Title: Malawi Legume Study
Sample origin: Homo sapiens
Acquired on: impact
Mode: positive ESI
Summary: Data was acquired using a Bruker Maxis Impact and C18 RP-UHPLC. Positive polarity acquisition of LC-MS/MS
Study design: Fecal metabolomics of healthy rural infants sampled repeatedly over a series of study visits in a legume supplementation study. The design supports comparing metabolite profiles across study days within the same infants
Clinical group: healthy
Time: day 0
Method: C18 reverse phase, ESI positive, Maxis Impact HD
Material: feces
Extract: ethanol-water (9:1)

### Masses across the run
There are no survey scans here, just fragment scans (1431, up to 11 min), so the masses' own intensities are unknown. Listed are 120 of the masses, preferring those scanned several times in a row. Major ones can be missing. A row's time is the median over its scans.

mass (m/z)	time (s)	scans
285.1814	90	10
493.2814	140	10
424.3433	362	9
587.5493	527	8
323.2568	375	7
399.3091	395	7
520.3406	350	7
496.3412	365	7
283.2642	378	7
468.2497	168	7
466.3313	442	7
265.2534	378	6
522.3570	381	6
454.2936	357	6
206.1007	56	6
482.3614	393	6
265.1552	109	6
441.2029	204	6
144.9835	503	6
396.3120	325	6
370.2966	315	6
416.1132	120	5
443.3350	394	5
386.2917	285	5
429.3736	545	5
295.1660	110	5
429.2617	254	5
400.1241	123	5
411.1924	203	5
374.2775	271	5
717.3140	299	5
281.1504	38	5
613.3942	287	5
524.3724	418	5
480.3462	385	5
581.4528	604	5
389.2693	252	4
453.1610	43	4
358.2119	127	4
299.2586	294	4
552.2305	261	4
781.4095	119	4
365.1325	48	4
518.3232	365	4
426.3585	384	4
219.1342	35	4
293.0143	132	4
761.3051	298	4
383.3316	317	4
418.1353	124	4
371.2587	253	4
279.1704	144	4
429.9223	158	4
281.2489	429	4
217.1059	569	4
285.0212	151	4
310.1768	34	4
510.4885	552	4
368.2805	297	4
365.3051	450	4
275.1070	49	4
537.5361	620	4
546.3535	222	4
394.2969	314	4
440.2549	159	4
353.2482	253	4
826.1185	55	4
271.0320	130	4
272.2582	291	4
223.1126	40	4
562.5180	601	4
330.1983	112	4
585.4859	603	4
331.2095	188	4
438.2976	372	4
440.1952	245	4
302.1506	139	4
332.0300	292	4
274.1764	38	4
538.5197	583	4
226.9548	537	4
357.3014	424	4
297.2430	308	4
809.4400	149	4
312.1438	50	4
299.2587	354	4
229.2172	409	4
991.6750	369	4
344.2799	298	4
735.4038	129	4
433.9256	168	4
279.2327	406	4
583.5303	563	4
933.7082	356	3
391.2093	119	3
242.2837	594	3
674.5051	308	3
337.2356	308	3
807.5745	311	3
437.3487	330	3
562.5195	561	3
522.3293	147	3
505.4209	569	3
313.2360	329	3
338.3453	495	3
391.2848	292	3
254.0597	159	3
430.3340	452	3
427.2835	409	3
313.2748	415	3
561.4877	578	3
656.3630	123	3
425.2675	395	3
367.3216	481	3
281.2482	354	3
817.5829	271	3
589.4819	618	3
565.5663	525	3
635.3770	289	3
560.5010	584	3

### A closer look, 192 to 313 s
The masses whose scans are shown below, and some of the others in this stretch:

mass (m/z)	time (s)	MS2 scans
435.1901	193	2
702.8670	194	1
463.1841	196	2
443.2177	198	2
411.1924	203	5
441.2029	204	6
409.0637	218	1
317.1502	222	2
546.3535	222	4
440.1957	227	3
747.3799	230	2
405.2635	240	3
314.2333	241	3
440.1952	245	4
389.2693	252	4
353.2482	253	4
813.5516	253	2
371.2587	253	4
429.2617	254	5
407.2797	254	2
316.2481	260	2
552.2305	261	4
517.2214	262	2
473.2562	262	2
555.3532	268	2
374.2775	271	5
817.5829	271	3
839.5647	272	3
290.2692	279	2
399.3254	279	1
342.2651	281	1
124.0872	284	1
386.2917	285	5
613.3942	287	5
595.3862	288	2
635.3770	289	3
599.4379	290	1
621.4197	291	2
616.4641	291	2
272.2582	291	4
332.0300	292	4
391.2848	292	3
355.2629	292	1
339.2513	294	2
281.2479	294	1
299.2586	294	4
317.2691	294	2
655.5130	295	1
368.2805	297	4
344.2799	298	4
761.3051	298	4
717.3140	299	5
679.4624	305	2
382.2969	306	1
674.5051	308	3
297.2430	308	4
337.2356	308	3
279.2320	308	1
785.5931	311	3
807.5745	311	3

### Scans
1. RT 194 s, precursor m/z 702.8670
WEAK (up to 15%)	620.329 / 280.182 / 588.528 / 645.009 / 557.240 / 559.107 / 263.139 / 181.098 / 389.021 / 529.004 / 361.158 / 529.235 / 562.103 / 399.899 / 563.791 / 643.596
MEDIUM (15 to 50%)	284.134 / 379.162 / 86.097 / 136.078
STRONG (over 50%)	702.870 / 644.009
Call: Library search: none. Formula: undetermined. By mass alone: 86.097 C5H12N+.

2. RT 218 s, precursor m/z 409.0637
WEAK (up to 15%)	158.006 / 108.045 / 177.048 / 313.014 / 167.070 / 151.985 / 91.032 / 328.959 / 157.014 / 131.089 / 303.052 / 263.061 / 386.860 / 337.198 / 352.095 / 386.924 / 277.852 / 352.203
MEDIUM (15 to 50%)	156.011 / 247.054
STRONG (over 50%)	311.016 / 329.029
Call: [M+H]+ of C16H16N4O5S2, probably N-(4-Aminobenzenesulfonyl) Sulfamethoxazole, Cc1cc(NS(=O)(=O)c2ccc(NS(=O)(=O)c3ccc(N)cc3)cc2)no1.
Structure candidates for C16H16N4O5S2 [M+H]+, most likely first: N-(4-Aminobenzenesulfonyl) Sulfamethoxazole, Cc1cc(NS(=O)(=O)c2ccc(NS(=O)(=O)c3ccc(N)cc3)cc2)no1, p=0.70; none of these, p=0.30
Peaks: 329.029 C15H11N3O2S2+•; 311.016 C12H11N2O4S2+ (piece *S(=O)(=O)c1ccc(NS(=O)(=O)c2ccc(N)cc2)cc1); 263.061 C11H11N4O2S+; 177.048 C9H9N2S+; 167.070 C9H11O3+; 156.011 C6H6NO2S+ (piece *S(=O)(=O)c1ccc(N)cc1); 108.045 C6H6NO+; 91.032 C2H7N2S+

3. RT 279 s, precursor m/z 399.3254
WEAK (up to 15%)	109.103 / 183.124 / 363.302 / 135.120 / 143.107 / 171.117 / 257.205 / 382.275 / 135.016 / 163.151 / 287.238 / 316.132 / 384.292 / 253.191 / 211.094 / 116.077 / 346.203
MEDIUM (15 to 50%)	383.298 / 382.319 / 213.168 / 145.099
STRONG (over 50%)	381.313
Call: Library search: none. Formula: undetermined. Mass differences fit H2O to 381.313. By mass alone: 171.117 C13H15+, 143.107 C8H15O2+.

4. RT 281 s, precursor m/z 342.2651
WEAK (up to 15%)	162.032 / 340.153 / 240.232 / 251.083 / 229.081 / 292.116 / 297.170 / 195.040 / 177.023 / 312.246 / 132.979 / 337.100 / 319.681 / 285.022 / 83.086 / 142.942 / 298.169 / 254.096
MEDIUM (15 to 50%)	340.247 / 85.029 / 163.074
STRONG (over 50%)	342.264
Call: Best ion formula, uncertain: C19H36NO4+. This scan alone may not settle the call.

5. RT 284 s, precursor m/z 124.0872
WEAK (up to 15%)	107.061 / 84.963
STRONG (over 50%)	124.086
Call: Ion C6H10N3+, likely [M+H]+ of C6H9N3; structure open. This scan alone may not settle the call.
Structure candidates for C6H9N3 [M+H]+, most likely first: benzene-1,3,5-triamine, Nc1cc(N)cc(N)c1, p=0.16; 2-amino-4,6-dimethylpyrimidine, Cc1cc(C)nc(N)n1, p=0.04; none of these, p=0.80
Peaks: 124.086 C6H10N3+ precursor; 107.061 C6H7N2+

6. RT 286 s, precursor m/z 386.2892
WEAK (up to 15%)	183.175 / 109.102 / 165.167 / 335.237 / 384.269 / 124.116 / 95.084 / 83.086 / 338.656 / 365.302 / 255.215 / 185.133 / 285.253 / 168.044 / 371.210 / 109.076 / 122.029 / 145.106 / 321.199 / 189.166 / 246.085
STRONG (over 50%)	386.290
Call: Best ion formula, uncertain: C21H40NO5+. This scan alone may not settle the call.

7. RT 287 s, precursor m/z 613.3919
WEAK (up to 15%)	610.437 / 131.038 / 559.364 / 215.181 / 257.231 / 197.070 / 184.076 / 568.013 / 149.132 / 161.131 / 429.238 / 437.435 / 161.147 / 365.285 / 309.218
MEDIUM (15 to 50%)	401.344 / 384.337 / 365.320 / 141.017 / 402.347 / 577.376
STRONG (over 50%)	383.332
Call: Ion C33H57O10+, likely [M+H]+ of C33H56O10; structure open. This scan alone may not settle the call.
Peaks: 577.376 C33H53O8+; 559.364 C33H51O7+; 401.344 C27H45O2+; 383.332 C27H43O+; 149.132 C11H17+

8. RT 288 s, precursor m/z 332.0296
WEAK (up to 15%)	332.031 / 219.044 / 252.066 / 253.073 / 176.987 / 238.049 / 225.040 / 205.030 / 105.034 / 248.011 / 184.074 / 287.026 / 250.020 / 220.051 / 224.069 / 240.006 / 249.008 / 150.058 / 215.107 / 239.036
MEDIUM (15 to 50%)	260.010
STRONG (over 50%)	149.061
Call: Best ion formula, uncertain: C14H10ClF3NO3+.

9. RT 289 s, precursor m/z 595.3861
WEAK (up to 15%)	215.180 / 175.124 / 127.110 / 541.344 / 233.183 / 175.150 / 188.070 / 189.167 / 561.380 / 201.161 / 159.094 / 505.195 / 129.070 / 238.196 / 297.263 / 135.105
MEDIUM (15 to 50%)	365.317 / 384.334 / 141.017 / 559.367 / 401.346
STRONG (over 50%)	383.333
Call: Appears at about the same time as scan 7, and the two masses fit one molecule, C33H56O10, as [M+H]+ there and [M+H-H2O]+ here. The ion is then C33H55O9+.

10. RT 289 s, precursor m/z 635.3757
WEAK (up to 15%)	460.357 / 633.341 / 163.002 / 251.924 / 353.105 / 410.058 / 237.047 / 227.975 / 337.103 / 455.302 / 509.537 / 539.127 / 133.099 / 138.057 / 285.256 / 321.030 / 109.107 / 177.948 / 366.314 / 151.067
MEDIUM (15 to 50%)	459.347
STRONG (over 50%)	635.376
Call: Elutes with scan 7, and the two masses fit one molecule, C33H56O10, as [M+H]+ there and [M+Na]+ here. The ion is then C33H56NaO10+.
Peaks: 635.376 C33H56NaO10+ precursor; 460.357 C29H48O4+•; 455.302 C25H43O7+

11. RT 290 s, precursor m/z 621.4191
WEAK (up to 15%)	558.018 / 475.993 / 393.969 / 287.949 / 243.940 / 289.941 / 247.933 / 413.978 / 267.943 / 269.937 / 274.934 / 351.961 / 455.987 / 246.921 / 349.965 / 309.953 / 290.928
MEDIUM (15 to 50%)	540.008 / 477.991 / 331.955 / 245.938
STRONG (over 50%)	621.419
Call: Ion formula C30H62NaO11+; adduct and structure open. This ion alone may not settle the call. Much of the strong signal is not assigned to this ion.

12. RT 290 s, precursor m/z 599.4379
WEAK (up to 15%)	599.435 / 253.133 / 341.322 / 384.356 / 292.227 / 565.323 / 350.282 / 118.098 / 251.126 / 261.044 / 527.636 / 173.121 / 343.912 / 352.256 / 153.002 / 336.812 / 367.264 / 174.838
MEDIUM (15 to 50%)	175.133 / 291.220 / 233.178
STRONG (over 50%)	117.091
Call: [M+H]+ of C30H62O11; best candidate, uncertain: PPG (10), CC(O)COC(C)COC(C)COC(C)COC(C)COC(C)COC(C)COC(C)COC(C)COC(C)CO.
Structure candidates for C30H62O11 [M+H]+, most likely first: PPG (10), CC(O)COC(C)COC(C)COC(C)COC(C)COC(C)COC(C)COC(C)COC(C)COC(C)CO, p=0.53; CC(O)COC(C)COC(C)COC(C)COC(C)COCC(C)OCC(C)OCC(C)OCC(C)OCC(C)O, p=0.19; none of these, p=0.28
Peaks: 599.435 C30H63O11+ precursor; 175.133 C9H19O3+; 117.091 C6H13O2+

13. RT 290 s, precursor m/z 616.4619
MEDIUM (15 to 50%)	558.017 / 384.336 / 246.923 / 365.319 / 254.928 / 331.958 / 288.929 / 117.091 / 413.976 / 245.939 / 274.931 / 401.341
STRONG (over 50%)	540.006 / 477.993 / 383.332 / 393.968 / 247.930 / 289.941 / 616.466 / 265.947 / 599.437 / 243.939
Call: Elutes with scan 12, and together they fit one molecule, C30H62O11, as [M+H]+ there and [M+NH4]+ here. The ion is then C30H66NO11+.

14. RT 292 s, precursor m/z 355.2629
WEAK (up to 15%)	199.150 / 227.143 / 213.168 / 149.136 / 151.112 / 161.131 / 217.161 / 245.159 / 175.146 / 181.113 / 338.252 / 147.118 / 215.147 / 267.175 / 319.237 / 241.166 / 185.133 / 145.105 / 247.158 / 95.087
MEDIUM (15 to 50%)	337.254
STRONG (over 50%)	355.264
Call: Ion formula C24H35O2+; adduct and structure open. May be an in-source fragment.

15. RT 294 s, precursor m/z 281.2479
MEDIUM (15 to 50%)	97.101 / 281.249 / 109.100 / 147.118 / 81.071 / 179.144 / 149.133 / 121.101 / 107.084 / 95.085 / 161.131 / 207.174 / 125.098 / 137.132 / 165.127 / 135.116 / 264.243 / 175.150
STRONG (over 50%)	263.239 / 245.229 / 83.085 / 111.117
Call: Ion formula C18H33O2+; adduct and structure open.
Peaks: 281.249 C18H33O2+ precursor; 207.174 C14H23O+; 179.144 C12H19O+; 165.127 C11H17O+; 149.133 C11H17+; 147.118 C11H15+; 137.132 C10H17+; 135.116 C10H15+; 121.101 C9H13+; 111.117 C8H15+; 109.100 C8H13+; 97.101 C7H13+; 95.085 C7H11+; 83.085 C6H11+; 81.071 C6H9+

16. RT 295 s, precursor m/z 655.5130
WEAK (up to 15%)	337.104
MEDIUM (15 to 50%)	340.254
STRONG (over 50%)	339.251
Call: Best ion formula, uncertain: C36H72NaO8+.
Peaks: 339.251 C18H36NaO4+

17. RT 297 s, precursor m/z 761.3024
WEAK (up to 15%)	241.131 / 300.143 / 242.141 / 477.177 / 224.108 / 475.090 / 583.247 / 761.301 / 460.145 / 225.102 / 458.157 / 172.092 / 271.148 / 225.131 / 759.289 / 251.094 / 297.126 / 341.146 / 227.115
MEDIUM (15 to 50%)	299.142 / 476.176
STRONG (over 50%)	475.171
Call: Ion C39H45N4O12+, likely [M+H]+ of C39H44N4O12; structure open.
Structure candidates for C39H44N4O12 [M+H]+, most likely first: Bilirubin glucuronide, C=CC1=C(C)C(=Cc2[nH]c(Cc3[nH]c(C=C4NC(=O)C(C)=C4C=C)c(C)c3CCC(=O)O)c(CCC(=O)OC3OC(C(=O)O)C(O)C(O)C3O)c2C)NC1=O, p=0.22; mono(glucosyluronic acid)bilirubin, C=CC1=C(C)C(=Cc2[nH]c(Cc3[nH]c(C=C4NC(=O)C(C)=C4C=C)c(C)c3CCC(=O)OC3OC(C(=O)O)C(O)C(O)C3O)c(CCC(=O)O)c2C)NC1=O, p=0.13; C=CC1=C(C)C(=Cc2[nH]c(Cc3[nH]c(C=C4NC(=O)C(C)=C4C=C)c(C)c3CCC(=O)O)c(CCC(=O)OC3C(O)OC(C(=O)O)C(O)C3O)c2C)NC1=O, p=0.12; C=CC1=C(C)C(=Cc2[nH]c(Cc3[nH]c(C=C4NC(=O)C(C)=C4C=C)c(C)c3CCC(=O)OC3C(O)C(O)OC(C(=O)O)C3O)c(CCC(=O)O)c2C)NC1=O, p=0.04; C=CC1=C(C)C(=Cc2[nH]c(Cc3[nH]c(C=C4NC(=O)C(C)=C4C=C)c(C)c3CCC(=O)O)c(CCC(=O)OC3C(O)C(O)OC(C(=O)O)C3O)c2C)NC1=O, p=0.03; none of these, p=0.46
Peaks: 761.301 C39H45N4O12+ precursor; 475.171 C23H27N2O9+; 460.145 C19H26NO12+; 458.157 C22H24N3O8+; 299.142 C22H19O+; 225.102 C14H13N2O+; 224.108 C15H14NO+

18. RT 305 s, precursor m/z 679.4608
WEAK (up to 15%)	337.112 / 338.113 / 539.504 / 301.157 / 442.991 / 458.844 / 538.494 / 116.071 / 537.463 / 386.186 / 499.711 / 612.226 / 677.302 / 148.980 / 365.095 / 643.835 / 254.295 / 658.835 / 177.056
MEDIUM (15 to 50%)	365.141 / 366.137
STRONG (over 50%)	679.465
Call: Best ion formula, uncertain: C33H68NaO12+. This ion alone may not settle the call.

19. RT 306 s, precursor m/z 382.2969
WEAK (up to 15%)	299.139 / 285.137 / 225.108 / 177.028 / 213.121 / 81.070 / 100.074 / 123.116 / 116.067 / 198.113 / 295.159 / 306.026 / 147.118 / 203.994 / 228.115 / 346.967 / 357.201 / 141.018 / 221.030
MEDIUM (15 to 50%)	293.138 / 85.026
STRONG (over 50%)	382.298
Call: Best ion formula, uncertain: C22H40NO4+. This scan alone may not settle the call.

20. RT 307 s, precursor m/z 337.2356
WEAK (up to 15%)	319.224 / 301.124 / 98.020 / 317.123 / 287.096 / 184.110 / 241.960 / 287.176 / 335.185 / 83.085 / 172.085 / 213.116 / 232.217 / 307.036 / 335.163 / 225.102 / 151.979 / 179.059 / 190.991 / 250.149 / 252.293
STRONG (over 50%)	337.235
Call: Best ion formula, uncertain: C20H33O4+. This scan alone may not settle the call.

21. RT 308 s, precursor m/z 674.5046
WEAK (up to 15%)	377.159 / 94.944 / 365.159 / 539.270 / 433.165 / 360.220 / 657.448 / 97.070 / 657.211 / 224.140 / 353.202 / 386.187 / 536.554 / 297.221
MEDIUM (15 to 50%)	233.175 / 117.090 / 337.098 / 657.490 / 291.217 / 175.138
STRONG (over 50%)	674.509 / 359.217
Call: Best ion formula, uncertain: C33H72NO12+. This scan alone may not settle the call.

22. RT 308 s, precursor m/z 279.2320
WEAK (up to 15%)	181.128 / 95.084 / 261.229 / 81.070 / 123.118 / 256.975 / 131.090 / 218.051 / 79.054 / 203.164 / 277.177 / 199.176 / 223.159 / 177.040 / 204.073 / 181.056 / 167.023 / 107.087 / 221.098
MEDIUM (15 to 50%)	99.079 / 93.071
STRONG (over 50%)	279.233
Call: Best ion formula, uncertain: C18H31O2+.

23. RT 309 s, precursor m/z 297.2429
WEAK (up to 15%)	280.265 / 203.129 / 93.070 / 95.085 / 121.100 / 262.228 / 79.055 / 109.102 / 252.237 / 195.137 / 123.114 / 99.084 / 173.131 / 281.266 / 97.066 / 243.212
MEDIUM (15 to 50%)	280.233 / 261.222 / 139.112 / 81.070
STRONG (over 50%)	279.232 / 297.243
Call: Ion C18H33O3+, likely [M+H]+ of C18H32O3; structure open. This scan alone may not settle the call.
Peaks: 297.243 C18H33O3+ precursor; 279.232 C18H31O2+; 261.222 C18H29O+; 139.112 C9H15O+; 95.085 C7H11+; 93.070 C7H9+; 81.070 C6H9+

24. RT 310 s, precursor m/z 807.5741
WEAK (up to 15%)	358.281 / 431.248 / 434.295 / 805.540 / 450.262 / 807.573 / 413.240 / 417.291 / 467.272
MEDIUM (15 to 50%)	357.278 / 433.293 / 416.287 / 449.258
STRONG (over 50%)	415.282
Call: Ion formula C48H80NaO8+; adduct and structure open. This scan alone may not settle the call.

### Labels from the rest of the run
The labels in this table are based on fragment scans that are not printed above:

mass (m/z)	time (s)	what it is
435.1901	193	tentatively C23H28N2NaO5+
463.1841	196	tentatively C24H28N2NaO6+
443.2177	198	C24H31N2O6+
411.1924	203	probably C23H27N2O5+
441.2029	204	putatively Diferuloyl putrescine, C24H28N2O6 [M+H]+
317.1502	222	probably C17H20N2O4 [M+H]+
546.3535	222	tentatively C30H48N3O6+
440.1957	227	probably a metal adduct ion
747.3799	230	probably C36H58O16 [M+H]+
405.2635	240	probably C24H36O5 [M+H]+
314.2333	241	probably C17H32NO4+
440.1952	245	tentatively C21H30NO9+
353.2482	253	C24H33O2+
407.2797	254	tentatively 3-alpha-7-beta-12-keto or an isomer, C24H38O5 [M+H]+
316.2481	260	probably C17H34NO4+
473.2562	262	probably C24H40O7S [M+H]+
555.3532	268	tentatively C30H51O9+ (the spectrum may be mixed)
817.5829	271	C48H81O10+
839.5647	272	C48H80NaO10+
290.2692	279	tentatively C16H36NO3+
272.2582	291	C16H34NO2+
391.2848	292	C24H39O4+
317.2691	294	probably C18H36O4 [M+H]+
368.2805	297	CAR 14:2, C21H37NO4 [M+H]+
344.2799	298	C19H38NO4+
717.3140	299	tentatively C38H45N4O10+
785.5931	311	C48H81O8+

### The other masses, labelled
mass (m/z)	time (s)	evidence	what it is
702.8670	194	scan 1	not assigned
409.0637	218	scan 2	likely N-(4-Aminobenzenesulfonyl) Sulfamethoxazole, C16H16N4O5S2 [M+H]+
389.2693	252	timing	probably [M+H-H2O]+ of the molecule that gives 407.2797 (tentatively 3-alpha-7-beta-12-keto or an isomer)
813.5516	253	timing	probably [2M+H]+ of the molecule that gives 407.2797 (tentatively 3-alpha-7-beta-12-keto or an isomer)
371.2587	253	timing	probably [M+H-2H2O]+ of the molecule that gives 407.2797 (tentatively 3-alpha-7-beta-12-keto or an isomer)
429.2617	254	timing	probably [M+Na]+ of the molecule that gives 407.2797 (tentatively 3-alpha-7-beta-12-keto or an isomer)
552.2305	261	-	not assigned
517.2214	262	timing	probably [M+2Na-H]+ of the molecule that gives 473.2562 (C24H40O7S)
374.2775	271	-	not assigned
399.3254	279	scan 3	not assigned
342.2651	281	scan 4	tentatively C19H36NO4+
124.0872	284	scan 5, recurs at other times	probably C6H9N3 [M+H]+ (perhaps background, or a peak's tail)
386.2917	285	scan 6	tentatively C21H40NO5+
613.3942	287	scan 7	probably C33H56O10 [M+H]+
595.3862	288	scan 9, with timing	probably [M+H-H2O]+ of the molecule that gives 613.3942 (C33H56O10)
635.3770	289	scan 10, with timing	probably [M+Na]+ of the molecule that gives 613.3942 (C33H56O10)
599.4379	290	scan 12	tentatively PPG (10), C30H62O11 [M+H]+, usually a lab contaminant
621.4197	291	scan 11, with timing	probably [M+Na]+ of the molecule that gives 599.4379 (tentatively PPG (10)), usually a lab contaminant
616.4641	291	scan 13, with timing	probably [M+NH4]+ of the molecule that gives 599.4379 (tentatively PPG (10)), usually a lab contaminant
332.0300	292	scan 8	tentatively C14H10ClF3NO3+
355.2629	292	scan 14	probably C24H35O2+
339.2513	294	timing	probably [M+Na]+ of the molecule that gives 317.2691 (C18H36O4)
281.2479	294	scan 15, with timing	probably [M+H-2H2O]+ of the molecule that gives 317.2691 (C18H36O4)
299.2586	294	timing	probably [M+H-H2O]+ of the molecule that gives 317.2691 (C18H36O4)
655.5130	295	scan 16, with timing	probably [2M+Na]+ of the molecule that gives 317.2691 (C18H36O4)
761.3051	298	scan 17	probably C39H44N4O12 [M+H]+
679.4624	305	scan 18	tentatively C33H68NaO12+
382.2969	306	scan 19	tentatively C22H40NO4+
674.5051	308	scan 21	tentatively C33H72NO12+
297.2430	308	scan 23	probably C18H32O3 [M+H]+
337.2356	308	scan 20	tentatively C20H33O4+
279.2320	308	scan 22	tentatively C18H31O2+
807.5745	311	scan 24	probably C48H80NaO8+

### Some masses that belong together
- At 254 s, 5 masses probably come from one molecule, tentatively 3-alpha-7-beta-12-keto or an isomer (C24H38O5): 407.2797 [M+H]+, 429.2617 [M+Na]+, 389.2693 [M+H-H2O]+, 371.2587 [M+H-2H2O]+ and 813.5516 [2M+H]+.
- At 262 s, 2 masses probably come from one molecule, C24H40O7S: 473.2562 [M+H]+ and 517.2214 [M+2Na-H]+.
- At 287 s, 3 masses probably come from one molecule, C33H56O10: 613.3942 [M+H]+, 635.3770 [M+Na]+ and 595.3862 [M+H-H2O]+.
- At 290 s, 3 masses probably come from one molecule, tentatively PPG (10) (C30H62O11), usually a lab contaminant: 599.4379 [M+H]+, 621.4197 [M+Na]+ and 616.4641 [M+NH4]+.
- At 294 s, 5 masses probably come from one molecule, C18H36O4: 317.2691 [M+H]+, 339.2513 [M+Na]+, 299.2586 [M+H-H2O]+, 281.2479 [M+H-2H2O]+ and 655.5130 [2M+Na]+.